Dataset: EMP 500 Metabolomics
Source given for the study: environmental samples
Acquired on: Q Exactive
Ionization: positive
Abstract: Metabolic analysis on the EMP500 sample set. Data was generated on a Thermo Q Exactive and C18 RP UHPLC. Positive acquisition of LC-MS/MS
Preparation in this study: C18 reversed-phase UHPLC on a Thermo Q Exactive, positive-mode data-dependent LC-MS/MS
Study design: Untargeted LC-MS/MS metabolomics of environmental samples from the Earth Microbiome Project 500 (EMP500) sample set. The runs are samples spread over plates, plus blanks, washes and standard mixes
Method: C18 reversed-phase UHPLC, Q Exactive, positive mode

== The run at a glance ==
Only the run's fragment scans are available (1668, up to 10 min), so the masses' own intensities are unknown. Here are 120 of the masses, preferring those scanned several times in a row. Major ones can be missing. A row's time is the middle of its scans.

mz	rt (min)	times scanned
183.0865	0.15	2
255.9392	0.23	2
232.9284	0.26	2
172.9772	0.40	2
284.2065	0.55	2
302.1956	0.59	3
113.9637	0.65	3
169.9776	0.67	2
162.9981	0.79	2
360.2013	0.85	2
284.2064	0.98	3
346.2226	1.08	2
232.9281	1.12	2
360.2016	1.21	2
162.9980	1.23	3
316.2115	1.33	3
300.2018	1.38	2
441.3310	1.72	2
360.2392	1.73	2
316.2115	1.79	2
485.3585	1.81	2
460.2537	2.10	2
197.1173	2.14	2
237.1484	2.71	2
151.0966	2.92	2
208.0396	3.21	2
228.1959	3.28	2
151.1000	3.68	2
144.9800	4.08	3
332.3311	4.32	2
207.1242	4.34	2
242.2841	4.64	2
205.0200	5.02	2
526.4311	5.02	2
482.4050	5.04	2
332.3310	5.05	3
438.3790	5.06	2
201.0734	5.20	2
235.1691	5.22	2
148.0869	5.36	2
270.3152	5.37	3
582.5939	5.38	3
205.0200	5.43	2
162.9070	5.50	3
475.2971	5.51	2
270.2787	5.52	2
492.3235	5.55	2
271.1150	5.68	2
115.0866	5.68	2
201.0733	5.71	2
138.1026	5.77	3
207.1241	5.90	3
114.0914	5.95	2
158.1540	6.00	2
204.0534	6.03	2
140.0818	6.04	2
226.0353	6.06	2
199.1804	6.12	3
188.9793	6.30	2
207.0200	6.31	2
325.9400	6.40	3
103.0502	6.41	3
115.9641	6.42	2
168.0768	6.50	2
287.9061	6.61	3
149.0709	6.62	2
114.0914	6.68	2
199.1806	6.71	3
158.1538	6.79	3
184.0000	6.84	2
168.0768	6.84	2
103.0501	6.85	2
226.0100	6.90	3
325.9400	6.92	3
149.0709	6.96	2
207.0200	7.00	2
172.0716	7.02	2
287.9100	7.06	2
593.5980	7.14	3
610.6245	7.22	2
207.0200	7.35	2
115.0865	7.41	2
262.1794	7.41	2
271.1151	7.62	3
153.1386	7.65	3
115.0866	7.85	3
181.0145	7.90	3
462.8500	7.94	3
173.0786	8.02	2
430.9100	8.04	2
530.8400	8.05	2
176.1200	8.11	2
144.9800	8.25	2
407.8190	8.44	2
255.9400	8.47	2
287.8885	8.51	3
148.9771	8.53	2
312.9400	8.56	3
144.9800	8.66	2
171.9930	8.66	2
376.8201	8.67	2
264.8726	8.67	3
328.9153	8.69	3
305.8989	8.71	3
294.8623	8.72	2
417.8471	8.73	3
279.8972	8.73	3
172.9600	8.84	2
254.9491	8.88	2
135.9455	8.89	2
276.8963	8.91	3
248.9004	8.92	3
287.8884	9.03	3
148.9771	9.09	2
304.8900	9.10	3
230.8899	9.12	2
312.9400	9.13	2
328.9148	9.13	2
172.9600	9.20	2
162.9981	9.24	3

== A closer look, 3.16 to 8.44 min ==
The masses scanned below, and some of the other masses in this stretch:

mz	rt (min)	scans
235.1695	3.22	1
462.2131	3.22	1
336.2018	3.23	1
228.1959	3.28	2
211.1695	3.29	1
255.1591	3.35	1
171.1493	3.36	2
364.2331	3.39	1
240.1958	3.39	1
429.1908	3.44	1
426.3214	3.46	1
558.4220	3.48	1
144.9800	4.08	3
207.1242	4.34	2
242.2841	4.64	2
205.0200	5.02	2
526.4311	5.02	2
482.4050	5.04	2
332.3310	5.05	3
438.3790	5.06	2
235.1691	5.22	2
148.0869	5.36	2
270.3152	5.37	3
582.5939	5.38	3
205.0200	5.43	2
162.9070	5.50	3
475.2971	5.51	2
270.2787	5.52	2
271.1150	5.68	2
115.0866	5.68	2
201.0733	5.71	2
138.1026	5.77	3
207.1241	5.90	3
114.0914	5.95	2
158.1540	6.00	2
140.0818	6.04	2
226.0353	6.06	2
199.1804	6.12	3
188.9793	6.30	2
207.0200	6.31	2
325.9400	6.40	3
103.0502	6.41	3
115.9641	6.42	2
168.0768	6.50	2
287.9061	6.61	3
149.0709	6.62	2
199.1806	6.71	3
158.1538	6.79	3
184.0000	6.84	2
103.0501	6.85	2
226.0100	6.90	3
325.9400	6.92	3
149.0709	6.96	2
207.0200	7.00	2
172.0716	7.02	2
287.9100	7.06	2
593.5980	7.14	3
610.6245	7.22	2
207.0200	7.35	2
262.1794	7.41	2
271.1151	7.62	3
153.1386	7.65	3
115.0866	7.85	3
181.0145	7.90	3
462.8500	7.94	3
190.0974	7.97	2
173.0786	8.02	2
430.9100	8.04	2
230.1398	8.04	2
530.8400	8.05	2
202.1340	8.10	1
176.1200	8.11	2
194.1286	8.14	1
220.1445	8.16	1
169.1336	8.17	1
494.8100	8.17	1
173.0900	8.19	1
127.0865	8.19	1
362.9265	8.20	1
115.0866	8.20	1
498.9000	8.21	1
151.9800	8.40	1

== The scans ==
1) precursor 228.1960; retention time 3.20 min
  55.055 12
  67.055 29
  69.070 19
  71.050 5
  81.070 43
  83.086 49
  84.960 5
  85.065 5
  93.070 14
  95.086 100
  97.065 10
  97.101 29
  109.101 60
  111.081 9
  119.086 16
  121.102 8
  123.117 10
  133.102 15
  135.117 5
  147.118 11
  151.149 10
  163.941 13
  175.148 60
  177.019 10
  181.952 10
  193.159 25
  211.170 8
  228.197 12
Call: Composition C13H26NO2+; not identified further. Likely class: Fatty Acyls.
Annotated peaks: 228.197 C13H26NO2+ precursor | 211.170 C13H23O2+ (NH3 lost) | 193.159 C13H21O+ (H2O + NH3 lost) | 175.148 C13H19+ (2 H2O + NH3 lost) | 151.149 C11H19+ (C2H7NO2 lost) | 147.118 C11H15+ | 135.117 C10H15+ | 133.102 C10H13+ | 123.117 C9H15+ (C4H11NO2 lost) | 121.102 C9H13+ | 119.086 C9H11+ | 111.081 C7H11O+ (C6H15NO lost) | 109.101 C8H13+ (C5H13NO2 lost) | 97.101 C7H13+ (C6H13NO2 lost) | 97.065 C6H9O+ (C7H17NO lost) | 95.086 C7H11+ (C6H15NO2 lost) | 93.070 C7H9+ | 85.065 C5H9O+ (C8H17NO lost) | 83.086 C6H11+ (C7H15NO2 lost) | 81.070 C6H9+ (C7H17NO2 lost) | 71.050 C4H7O+ (C9H19NO lost) | 69.070 C5H9+ (C8H17NO2 lost) | 67.055 C5H7+ (C8H19NO2 lost) | 55.055 C4H7+ (C9H19NO2 lost)

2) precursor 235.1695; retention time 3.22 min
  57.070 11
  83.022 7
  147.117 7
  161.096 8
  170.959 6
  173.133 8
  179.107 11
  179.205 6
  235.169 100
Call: C15H23O2+; most likely C15H22O2 as [M+H]+. No structure assigned.
Annotated peaks: 235.169 C15H23O2+ precursor | 179.107 C11H15O2+ (C4H8 lost) | 173.133 C13H17+ (C2H6O2 lost) | 161.096 C11H13O+ (C4H10O lost) | 147.117 C11H15+ (C4H8O2 lost) | 57.070 C4H9+ (C11H14O2 lost)
Structure candidates for C15H22O2 [M+H]+, most likely first: 0.22 3,5-Ditert-butyl-4-hydroxybenzaldehyde, CC(C)(C)c1cc(C=O)cc(C(C)(C)C)c1O | 0.07 3,5-Di-tert-butylsalicylaldehyde, CC(C)(C)c1cc(C=O)c(O)c(C(C)(C)C)c1 | 0.03 5-(4-tert-butylphenyl)pentanoic acid, CC(C)(C)c1ccc(CCCCC(=O)O)cc1 | 0.68 something else

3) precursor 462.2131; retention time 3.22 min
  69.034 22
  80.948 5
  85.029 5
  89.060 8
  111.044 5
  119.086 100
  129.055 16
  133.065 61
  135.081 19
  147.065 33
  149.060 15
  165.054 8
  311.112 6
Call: C24H32NO8+; most likely C24H28O8 as [M+NH4]+. No structure assigned.
Annotated peaks: 311.112 C15H19O7+ (C9H13NO lost) | 165.054 C9H9O3+ | 149.060 C9H9O2+ | 147.065 C6H11O4+ | 135.081 C9H11O+ | 133.065 C9H9O+ | 129.055 C6H9O3+ | 119.086 C9H11+ | 111.044 C6H7O2+ | 89.060 C4H9O2+ | 85.029 C4H5O2+ | 69.034 C4H5O+

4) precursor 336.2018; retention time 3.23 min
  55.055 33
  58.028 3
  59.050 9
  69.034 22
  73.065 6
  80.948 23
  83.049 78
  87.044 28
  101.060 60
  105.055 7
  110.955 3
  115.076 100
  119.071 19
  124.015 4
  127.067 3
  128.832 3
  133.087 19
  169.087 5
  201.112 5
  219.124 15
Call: C15H30NO7+; most likely C15H26O7 as [M+NH4]+. No structure assigned.
Annotated peaks: 201.112 C10H17O4+ (C5H13NO3 lost) | 169.087 C9H13O3+ | 133.087 C6H13O3+ | 119.071 C5H11O3+ | 115.076 C6H11O2+ | 105.055 C4H9O3+ | 101.060 C5H9O2+ | 87.044 C4H7O2+ | 83.049 C5H7O+ | 73.065 C4H9O+ | 69.034 C4H5O+ | 59.050 C3H7O+ | 55.055 C4H7+

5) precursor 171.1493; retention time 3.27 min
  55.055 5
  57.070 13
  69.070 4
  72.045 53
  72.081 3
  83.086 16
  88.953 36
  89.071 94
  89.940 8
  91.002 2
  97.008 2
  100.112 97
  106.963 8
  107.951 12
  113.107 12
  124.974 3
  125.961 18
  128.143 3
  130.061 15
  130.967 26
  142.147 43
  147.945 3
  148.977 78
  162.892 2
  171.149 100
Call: C9H19N2O+; most likely C9H18N2O as [M+H]+. No structure assigned.
Annotated peaks: 171.149 C9H19N2O+ precursor | 113.107 C6H13N2+ (C3H6O lost) | 100.112 C6H14N+ (C3H5NO lost) | 89.071 C3H9N2O+ (C6H10 lost) | 83.086 C6H11+ (C3H8N2O lost) | 72.045 C3H6NO+ (C6H13N lost) | 69.070 C5H9+ (C4H10N2O lost) | 57.070 C4H9+ (C5H10N2O lost) | 55.055 C4H7+ (C5H12N2O lost)
Structure candidates for C9H18N2O [M+H]+, most likely first: 0.33 3-Cyclohexyl-1,1-dimethylurea, CN(C)C(=O)NC1CCCCC1 | 0.04 1-Cyclohexyl-3-ethylurea, CCNC(=O)NC1CCCCC1 | 0.63 something else

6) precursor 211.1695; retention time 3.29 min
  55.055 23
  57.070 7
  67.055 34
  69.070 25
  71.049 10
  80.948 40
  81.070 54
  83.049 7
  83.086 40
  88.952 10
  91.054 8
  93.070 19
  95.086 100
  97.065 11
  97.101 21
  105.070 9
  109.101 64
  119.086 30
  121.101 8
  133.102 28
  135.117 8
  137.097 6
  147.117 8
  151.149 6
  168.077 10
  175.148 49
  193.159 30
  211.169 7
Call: Composition C13H23O2+; not identified further.
Annotated peaks: 211.169 C13H23O2+ precursor | 193.159 C13H21O+ (H2O lost) | 175.148 C13H19+ (2 H2O lost) | 151.149 C11H19+ (C2H4O2 lost) | 147.117 C11H15+ | 137.097 C9H13O+ (C4H10O lost) | 135.117 C10H15+ (C3H8O2 lost) | 133.102 C10H13+ | 121.101 C9H13+ (C4H10O2 lost) | 109.101 C8H13+ (C5H10O2 lost) | 105.070 C8H9+ | 97.101 C7H13+ (C6H10O2 lost) | 97.065 C6H9O+ (C7H14O lost) | 95.086 C7H11+ (C6H12O2 lost) | 93.070 C7H9+ (C6H14O2 lost) | 91.054 C7H7+ | 83.086 C6H11+ (C7H12O2 lost) | 83.049 C5H7O+ (C8H16O lost) | 81.070 C6H9+ (C7H14O2 lost) | 71.049 C4H7O+ (C9H16O lost) | 69.070 C5H9+ (C8H14O2 lost) | 67.055 C5H7+ (C8H16O2 lost) | 57.070 C4H9+ (C9H14O2 lost) | 55.055 C4H7+ (C9H16O2 lost)

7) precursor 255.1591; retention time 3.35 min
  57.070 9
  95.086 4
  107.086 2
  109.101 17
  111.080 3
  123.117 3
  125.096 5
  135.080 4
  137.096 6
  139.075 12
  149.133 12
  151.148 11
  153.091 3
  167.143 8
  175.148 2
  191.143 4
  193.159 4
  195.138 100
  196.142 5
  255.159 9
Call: Composition C14H23O4+; not identified further.
Annotated peaks: 255.159 C14H23O4+ precursor | 195.138 C12H19O2+ (C2H4O2 lost) | 167.143 C11H19O+ (C3H4O3 lost) | 151.148 C11H19+ (C3H4O4 lost) | 149.133 C11H17+ (C3H6O4 lost) | 139.075 C8H11O2+ (C6H12O2 lost) | 137.096 C9H13O+ (C5H10O3 lost) | 135.080 C9H11O+ (C5H12O3 lost) | 125.096 C8H13O+ (C6H10O3 lost) | 109.101 C8H13+ (C6H10O4 lost) | 95.086 C7H11+ (C7H12O4 lost) | 57.070 C4H9+ (C10H14O4 lost)

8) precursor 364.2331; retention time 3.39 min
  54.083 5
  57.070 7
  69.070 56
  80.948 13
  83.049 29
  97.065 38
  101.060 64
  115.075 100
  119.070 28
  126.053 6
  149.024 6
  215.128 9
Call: Tentative composition C17H34NO7+.
Annotated peaks: 215.128 C11H19O4+ (C6H15NO3 lost) | 149.024 C8H5O3+ | 119.070 C5H11O3+ | 115.075 C6H11O2+ | 101.060 C5H9O2+ | 97.065 C6H9O+ | 83.049 C5H7O+ | 69.070 C5H9+ | 57.070 C4H9+

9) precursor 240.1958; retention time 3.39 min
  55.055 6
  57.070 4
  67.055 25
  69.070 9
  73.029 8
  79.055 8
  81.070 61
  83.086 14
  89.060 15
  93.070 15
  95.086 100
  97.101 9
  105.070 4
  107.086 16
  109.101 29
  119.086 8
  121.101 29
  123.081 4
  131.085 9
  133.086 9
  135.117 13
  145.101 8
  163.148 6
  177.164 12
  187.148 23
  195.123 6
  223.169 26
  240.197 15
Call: Composition C14H26NO2+; not identified further.
Annotated peaks: 240.197 C14H26NO2+ precursor | 223.169 C14H23O2+ (NH3 lost) | 187.148 C14H19+ (2 H2O + NH3 lost) | 177.164 C13H21+ (CH5NO2 lost) | 163.148 C12H19+ (C2H7NO2 lost) | 145.101 C11H13+ | 135.117 C10H15+ (C4H11NO2 lost) | 131.085 C10H11+ | 121.101 C9H13+ (C5H13NO2 lost) | 119.086 C9H11+ | 109.101 C8H13+ (C6H13NO2 lost) | 107.086 C8H11+ (C6H15NO2 lost) | 97.101 C7H13+ (C7H13NO2 lost) | 95.086 C7H11+ (C7H15NO2 lost) | 93.070 C7H9+ (C7H17NO2 lost) | 83.086 C6H11+ (C8H15NO2 lost) | 81.070 C6H9+ (C8H17NO2 lost) | 79.055 C6H7+ (C8H19NO2 lost) | 73.029 C3H5O2+ (C11H21N lost) | 69.070 C5H9+ (C9H17NO2 lost) | 67.055 C5H7+ (C9H19NO2 lost) | 55.055 C4H7+ (C10H19NO2 lost)

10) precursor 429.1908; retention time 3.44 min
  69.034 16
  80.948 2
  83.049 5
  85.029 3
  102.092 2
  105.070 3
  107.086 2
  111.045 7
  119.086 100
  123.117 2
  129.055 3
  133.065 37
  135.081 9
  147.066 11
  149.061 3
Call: Composition C24H29O7+; not identified further.
Annotated peaks: 147.066 C6H11O4+ | 135.081 C9H11O+ | 133.065 C9H9O+ | 119.086 C9H11+ | 111.045 C6H7O2+ | 83.049 C5H7O+ | 69.034 C4H5O+

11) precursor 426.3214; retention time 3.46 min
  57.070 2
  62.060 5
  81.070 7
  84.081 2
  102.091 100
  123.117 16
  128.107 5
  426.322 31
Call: Tentative composition C24H44NO5+.
Annotated peaks: 426.322 C24H44NO5+ precursor | 128.107 C7H14NO+ | 123.117 C9H15+ | 102.091 C5H12NO+ | 81.070 C6H9+ | 62.060 C2H8NO+

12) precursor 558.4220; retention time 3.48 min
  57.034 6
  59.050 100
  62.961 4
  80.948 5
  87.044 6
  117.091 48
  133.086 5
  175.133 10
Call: [M+NH4]+ of C27H56O10: PPG (9), CC(O)COC(C)COC(C)COC(C)COC(C)COC(C)COC(C)COC(C)COC(C)CO. Likely class: Organooxygen compounds.
Annotated peaks: 175.133 C9H19O3+ | 133.086 C6H13O3+ | 117.091 C6H13O2+ | 87.044 C4H7O2+ | 59.050 C3H7O+ | 57.034 C3H5O+
Structure candidates for C27H56O10 [M+NH4]+, most likely first: 0.97 PPG (9), CC(O)COC(C)COC(C)COC(C)COC(C)COC(C)COC(C)COC(C)COC(C)CO | 0.03 something else

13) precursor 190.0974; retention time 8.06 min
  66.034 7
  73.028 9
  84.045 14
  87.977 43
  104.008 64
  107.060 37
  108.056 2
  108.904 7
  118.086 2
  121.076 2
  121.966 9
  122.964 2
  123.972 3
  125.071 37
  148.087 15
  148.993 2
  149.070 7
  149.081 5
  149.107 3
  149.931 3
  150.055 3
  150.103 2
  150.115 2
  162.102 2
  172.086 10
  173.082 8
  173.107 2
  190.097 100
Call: Tentative composition C10H12N3O+.

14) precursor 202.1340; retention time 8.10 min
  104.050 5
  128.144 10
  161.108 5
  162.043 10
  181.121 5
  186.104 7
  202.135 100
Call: Composition C12H16N3+; not identified further. This scan alone may not settle the call.

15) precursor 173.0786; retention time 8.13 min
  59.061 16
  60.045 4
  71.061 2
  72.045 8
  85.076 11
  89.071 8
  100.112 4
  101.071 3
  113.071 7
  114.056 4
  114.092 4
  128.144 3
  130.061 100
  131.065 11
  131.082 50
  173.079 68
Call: Small ions: 131.082 C5H11N2O2+, 113.071 C5H9N2O+. Formula: undetermined. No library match.

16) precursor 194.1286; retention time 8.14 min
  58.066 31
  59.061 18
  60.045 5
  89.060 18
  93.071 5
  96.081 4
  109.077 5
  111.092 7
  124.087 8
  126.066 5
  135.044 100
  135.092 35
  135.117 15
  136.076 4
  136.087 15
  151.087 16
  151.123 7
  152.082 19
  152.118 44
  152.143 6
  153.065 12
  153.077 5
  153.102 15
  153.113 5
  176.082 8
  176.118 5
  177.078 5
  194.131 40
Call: C10H16N3O+; most likely C10H15N3O as [M+H]+. No structure assigned. This scan alone may not settle the call.
Annotated peaks: 194.131 C10H16N3O+ precursor | 176.118 C10H14N3+ (H2O lost) | 153.102 C8H13N2O+ (C2H3N lost) | 152.118 C8H14N3+ (C2H2O lost) | 152.082 C7H10N3O+ (C3H6 lost) | 151.123 C9H15N2+ (HNCO lost) | 151.087 C8H11N2O+ (C2H5N lost) | 136.087 C7H10N3+ (C3H6O lost) | 136.076 C8H10NO+ (C2H6N2 lost) | 135.092 C8H11N2+ (C2H5NO lost) | 126.066 C5H8N3O+ (C5H8 lost) | 124.087 C6H10N3+ (C4H6O lost) | 111.092 C6H11N2+ (C4H5NO lost) | 109.077 C6H9N2+ (C4H7NO lost) | 96.081 C6H10N+ (C4H6N2O lost) | 93.071 C7H9+ (C3H7N3O lost) | 60.045 C2H6NO+ (C8H10N2 lost) | 59.061 C2H7N2+ (C8H9NO lost) | 58.066 C3H8N+ (C7H8N2O lost)

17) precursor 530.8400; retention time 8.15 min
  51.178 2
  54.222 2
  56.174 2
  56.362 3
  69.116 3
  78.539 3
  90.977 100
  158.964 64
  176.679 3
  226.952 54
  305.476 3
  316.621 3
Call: Reads as salt cluster ion (C5H9O12Cl2Na7K+).

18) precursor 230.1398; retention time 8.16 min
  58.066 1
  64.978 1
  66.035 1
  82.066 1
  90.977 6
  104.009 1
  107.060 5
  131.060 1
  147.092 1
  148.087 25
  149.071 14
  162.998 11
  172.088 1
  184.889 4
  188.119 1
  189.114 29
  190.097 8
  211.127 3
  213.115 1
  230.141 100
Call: Tentative composition C12H16N5+. Likely class: Diazines.
Annotated peaks: 230.141 C12H16N5+ precursor | 189.114 C10H13N4+ (C2H3N lost) | 188.119 C11H14N3+ (CH2N2 lost) | 148.087 C8H10N3+ (C4H6N2 lost) | 147.092 C9H11N2+ (C3H5N3 lost) | 107.060 C6H7N2+ (C6H9N3 lost)

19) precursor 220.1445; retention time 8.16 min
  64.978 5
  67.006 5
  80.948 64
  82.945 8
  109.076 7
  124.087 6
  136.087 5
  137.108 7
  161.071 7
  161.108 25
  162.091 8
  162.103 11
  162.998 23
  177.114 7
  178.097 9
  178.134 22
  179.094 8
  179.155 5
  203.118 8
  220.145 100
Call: Tentative composition C12H18N3O+. Another ion of the same compound would help confirm this.

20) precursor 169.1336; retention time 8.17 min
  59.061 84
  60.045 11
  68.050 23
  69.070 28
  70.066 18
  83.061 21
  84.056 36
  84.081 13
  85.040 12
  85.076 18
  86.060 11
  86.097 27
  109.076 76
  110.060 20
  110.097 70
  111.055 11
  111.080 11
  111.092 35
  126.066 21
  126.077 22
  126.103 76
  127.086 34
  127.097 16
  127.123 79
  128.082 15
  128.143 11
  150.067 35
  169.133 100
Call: C9H17N2O+; most likely C9H16N2O as [M+H]+. No structure assigned.
Annotated peaks: 169.133 C9H17N2O+ precursor | 127.123 C7H15N2+ (C2H2O lost) | 127.086 C6H11N2O+ (C3H6 lost) | 111.092 C6H11N2+ (C3H6O lost) | 111.080 C7H11O+ (C2H6N2 lost) | 111.055 C5H7N2O+ (C4H10 lost) | 110.097 C7H12N+ (C2H5NO lost) | 110.060 C6H8NO+ (C3H9N lost) | 109.076 C6H9N2+ (C3H8O lost) | 86.097 C5H12N+ (C4H5NO lost) | 86.060 C4H8NO+ (C5H9N lost) | 85.076 C4H9N2+ (C5H8O lost) | 85.040 C3H5N2O+ (C6H12 lost) | 84.081 C5H10N+ (C4H7NO lost) | 83.061 C4H7N2+ (C5H10O lost) | 70.066 C4H8N+ (C5H9NO lost) | 69.070 C5H9+ (C4H8N2O lost) | 68.050 C4H6N+ (C5H11NO lost) | 60.045 C2H6NO+ (C7H11N lost) | 59.061 C2H7N2+ (C7H10O lost)

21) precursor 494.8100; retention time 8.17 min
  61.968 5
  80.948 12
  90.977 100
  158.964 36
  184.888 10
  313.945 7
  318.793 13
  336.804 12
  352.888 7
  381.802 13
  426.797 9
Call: Likely inorganic or metal-containing ion.

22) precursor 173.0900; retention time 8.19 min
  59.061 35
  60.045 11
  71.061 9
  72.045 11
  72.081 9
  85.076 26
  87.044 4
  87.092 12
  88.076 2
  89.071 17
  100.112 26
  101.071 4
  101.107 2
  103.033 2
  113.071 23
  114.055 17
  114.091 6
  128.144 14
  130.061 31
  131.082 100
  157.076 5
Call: C7H13N2O3+; most likely C7H12N2O3 as [M+H]+. No structure assigned.
Annotated peaks: 131.082 C5H11N2O2+ (C2H2O lost) | 114.091 C6H12NO+ (CHNO2 lost) | 114.055 C5H8NO2+ (C2H5NO lost) | 113.071 C5H9N2O+ (C2H4O2 lost) | 101.071 C4H9N2O+ (C3H4O2 lost) | 89.071 C3H9N2O+ (C4H4O2 lost) | 87.092 C4H11N2+ (C3H2O3 lost) | 87.044 C4H7O2+ (C3H6N2O lost) | 85.076 C4H9N2+ (C3H4O3 lost) | 72.081 C4H10N+ (C3H3NO3 lost) | 72.045 C3H6NO+ (C4H7NO2 lost) | 71.061 C3H7N2+ (C4H6O3 lost) | 60.045 C2H6NO+ (C5H7NO2 lost) | 59.061 C2H7N2+ (C5H6O3 lost)

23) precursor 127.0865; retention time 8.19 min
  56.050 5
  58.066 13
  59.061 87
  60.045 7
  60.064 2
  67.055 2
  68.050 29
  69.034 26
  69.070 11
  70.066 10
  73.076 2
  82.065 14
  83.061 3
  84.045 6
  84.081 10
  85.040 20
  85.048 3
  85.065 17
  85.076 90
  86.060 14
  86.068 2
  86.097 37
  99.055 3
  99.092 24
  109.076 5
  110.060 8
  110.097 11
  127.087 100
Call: C6H11N2O+; most likely C6H10N2O as [M+H]+. No structure assigned.
Annotated peaks: 127.087 C6H11N2O+ precursor | 110.060 C6H8NO+ (NH3 lost) | 109.076 C6H9N2+ (H2O lost) | 99.092 C5H11N2+ (CO lost) | 86.060 C4H8NO+ (C2H3N lost) | 85.076 C4H9N2+ (C2H2O lost) | 85.065 C5H9O+ (CH2N2 lost) | 85.040 C3H5N2O+ (C3H6 lost) | 84.081 C5H10N+ (HNCO lost) | 84.045 C4H6NO+ (C2H5N lost) | 82.065 C5H8N+ (CH3NO lost) | 70.066 C4H8N+ (C2H3NO lost) | 69.070 C5H9+ (CH2N2O lost) | 69.034 C4H5O+ (C2H6N2 lost) | 68.050 C4H6N+ (C2H5NO lost) | 60.045 C2H6NO+ (C4H5N lost) | 59.061 C2H7N2+ (C4H4O lost) | 58.066 C3H8N+ (C3H3NO lost) | 56.050 C3H6N+ (C3H5NO lost)
Structure candidates for C6H10N2O [M+H]+, most likely first: 0.22 2,4-dimethyl-4,5-dihydro-1H-pyrimidin-6-one, CC1=NC(C)CC(=O)N1 | 0.06 2-methyl-1,4,5,6-tetrahydro-1,3-diazepin-7-one, CC1=NCCCC(=O)N1 | 0.72 something else

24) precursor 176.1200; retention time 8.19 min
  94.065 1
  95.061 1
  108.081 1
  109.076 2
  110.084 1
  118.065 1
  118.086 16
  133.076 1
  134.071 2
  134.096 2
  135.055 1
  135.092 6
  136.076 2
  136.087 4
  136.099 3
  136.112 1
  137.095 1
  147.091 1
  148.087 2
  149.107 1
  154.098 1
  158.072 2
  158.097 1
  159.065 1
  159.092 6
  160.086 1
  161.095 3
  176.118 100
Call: Tentative composition C10H14N3+.
Annotated peaks: 176.118 C10H14N3+ precursor | 161.095 C9H11N3+• | 159.092 C10H11N2+ (NH3 lost) | 149.107 C9H13N2+ (HCN lost) | 148.087 C8H10N3+ (C2H4 lost) | 147.091 C9H11N2+ (CH3N lost) | 136.112 C9H14N+ (CN2 lost) | 136.099 C8H12N2+• | 136.087 C7H10N3+ (C3H4 lost) | 135.092 C8H11N2+ (C2H3N lost) | 134.096 C9H12N+ (CH2N2 lost) | 134.071 C7H8N3+ (C3H6 lost) | 133.076 C8H9N2+ (C2H5N lost) | 118.065 C8H8N+ (C2H6N2 lost) | 109.076 C6H9N2+ (C4H5N lost) | 108.081 C7H10N+ (C3H4N2 lost) | 95.061 C5H7N2+ (C5H7N lost) | 94.065 C6H8N+ (C4H6N2 lost)

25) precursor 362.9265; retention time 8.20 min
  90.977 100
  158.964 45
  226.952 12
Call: Likely salt cluster ion.

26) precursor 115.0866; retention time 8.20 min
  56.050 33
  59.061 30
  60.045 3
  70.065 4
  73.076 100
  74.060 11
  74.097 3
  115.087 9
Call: C5H11N2O+; most likely C5H10N2O as [M+H]+. No structure assigned.
Annotated peaks: 115.087 C5H11N2O+ precursor | 74.060 C3H8NO+ (C2H3N lost) | 73.076 C3H9N2+ (C2H2O lost) | 59.061 C2H7N2+ (C3H4O lost) | 56.050 C3H6N+ (C2H5NO lost)
Structure candidates for C5H10N2O [M+H]+, most likely first: 0.10 N-(1-aminopropylidene)acetamide, CCC(N)=NC(C)=O | 0.05 N-ethanimidoyl-N-methylacetamide, CC(=N)N(C)C(C)=O | 0.85 something else

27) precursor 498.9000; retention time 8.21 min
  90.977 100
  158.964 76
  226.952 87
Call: Likely salt cluster ion.

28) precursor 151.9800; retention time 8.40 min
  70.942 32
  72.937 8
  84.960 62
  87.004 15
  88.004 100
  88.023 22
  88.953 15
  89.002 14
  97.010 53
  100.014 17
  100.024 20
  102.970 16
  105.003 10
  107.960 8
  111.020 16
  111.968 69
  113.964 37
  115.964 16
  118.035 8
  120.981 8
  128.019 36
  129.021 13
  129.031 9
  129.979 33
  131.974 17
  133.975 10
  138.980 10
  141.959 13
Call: Losses from the precursor: HF to 131.974. Formula: undetermined. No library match.

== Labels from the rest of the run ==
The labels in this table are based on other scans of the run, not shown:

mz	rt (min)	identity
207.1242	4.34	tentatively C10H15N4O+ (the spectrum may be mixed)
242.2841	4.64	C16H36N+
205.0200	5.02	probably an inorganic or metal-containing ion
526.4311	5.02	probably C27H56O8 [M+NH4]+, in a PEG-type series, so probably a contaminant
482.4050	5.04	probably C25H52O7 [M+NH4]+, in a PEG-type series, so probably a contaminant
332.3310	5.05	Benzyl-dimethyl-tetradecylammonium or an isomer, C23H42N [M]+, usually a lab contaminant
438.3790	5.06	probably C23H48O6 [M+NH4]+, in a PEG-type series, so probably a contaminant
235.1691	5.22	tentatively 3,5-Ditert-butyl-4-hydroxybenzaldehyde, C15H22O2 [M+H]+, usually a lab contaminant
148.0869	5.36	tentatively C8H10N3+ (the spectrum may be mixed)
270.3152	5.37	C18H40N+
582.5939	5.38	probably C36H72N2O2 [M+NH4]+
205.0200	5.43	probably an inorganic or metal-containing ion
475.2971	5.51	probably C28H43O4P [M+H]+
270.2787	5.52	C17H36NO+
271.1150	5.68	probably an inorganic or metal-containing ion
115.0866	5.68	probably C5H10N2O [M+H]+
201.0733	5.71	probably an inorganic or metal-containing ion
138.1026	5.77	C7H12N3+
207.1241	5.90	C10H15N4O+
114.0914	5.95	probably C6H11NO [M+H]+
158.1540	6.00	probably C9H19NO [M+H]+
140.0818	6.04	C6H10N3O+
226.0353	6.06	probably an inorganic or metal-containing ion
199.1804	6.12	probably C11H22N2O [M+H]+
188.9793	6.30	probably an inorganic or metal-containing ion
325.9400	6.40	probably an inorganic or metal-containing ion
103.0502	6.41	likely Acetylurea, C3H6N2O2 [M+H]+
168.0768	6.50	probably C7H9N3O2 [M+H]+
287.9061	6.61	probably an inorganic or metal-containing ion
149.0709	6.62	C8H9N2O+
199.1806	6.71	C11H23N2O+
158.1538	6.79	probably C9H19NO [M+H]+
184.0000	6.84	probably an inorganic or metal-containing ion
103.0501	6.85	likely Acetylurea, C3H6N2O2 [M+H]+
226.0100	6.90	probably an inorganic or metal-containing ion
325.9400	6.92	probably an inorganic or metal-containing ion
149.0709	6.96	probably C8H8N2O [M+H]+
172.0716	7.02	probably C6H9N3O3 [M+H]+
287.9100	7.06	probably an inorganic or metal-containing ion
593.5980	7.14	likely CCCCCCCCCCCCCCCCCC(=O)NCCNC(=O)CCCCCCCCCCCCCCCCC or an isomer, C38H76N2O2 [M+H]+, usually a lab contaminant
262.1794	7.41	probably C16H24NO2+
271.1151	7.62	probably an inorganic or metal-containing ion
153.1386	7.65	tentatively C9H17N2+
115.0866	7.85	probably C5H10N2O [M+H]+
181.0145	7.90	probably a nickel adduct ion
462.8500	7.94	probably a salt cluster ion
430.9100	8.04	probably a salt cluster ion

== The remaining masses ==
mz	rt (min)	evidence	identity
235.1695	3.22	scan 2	probably C15H22O2 [M+H]+
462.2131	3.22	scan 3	probably C24H28O8 [M+NH4]+
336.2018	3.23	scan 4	probably C15H26O7 [M+NH4]+
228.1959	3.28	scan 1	C13H26NO2+
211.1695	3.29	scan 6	C13H23O2+
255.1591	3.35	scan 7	C14H23O4+
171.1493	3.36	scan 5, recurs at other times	probably C9H18N2O [M+H]+ (perhaps background, or a peak's tail)
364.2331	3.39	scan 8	tentatively C17H34NO7+
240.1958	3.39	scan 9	C14H26NO2+
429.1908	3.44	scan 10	C24H29O7+
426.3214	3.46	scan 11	tentatively C24H44NO5+
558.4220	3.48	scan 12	PPG (9), C27H56O10 [M+NH4]+, usually a lab contaminant
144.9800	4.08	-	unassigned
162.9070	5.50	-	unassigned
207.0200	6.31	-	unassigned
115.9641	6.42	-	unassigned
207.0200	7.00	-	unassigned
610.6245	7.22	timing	probably [M+NH4]+ of the molecule that gives 593.5980 (C38H76N2O2), usually a lab contaminant
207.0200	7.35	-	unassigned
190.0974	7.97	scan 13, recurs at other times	tentatively C10H12N3O+ (perhaps background, or a peak's tail)
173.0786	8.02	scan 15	unassigned
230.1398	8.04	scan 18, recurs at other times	tentatively C12H16N5+ (perhaps background, or a peak's tail)
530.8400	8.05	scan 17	probably a salt cluster ion
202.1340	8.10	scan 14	probably C12H16N3+
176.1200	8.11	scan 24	tentatively C10H14N3+
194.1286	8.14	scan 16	probably C10H15N3O [M+H]+
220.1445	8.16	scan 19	tentatively C12H18N3O+
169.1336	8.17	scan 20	probably C9H16N2O [M+H]+
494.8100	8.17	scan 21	probably an inorganic or metal-containing ion
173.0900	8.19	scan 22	probably C7H12N2O3 [M+H]+
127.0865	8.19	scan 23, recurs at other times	probably C6H10N2O [M+H]+ (perhaps background, or a peak's tail)
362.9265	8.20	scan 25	probably a salt cluster ion
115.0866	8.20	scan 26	probably C5H10N2O [M+H]+
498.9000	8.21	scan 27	probably a salt cluster ion
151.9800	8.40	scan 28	unassigned

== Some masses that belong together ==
- At 7.14 min, 2 masses probably come from one molecule, likely CCCCCCCCCCCCCCCCCC(=O)NCCNC(=O)CCCCCCCCCCCCCCCCC or an isomer (C38H76N2O2), usually a lab contaminant: 593.5980 [M+H]+ and 610.6245 [M+NH4]+.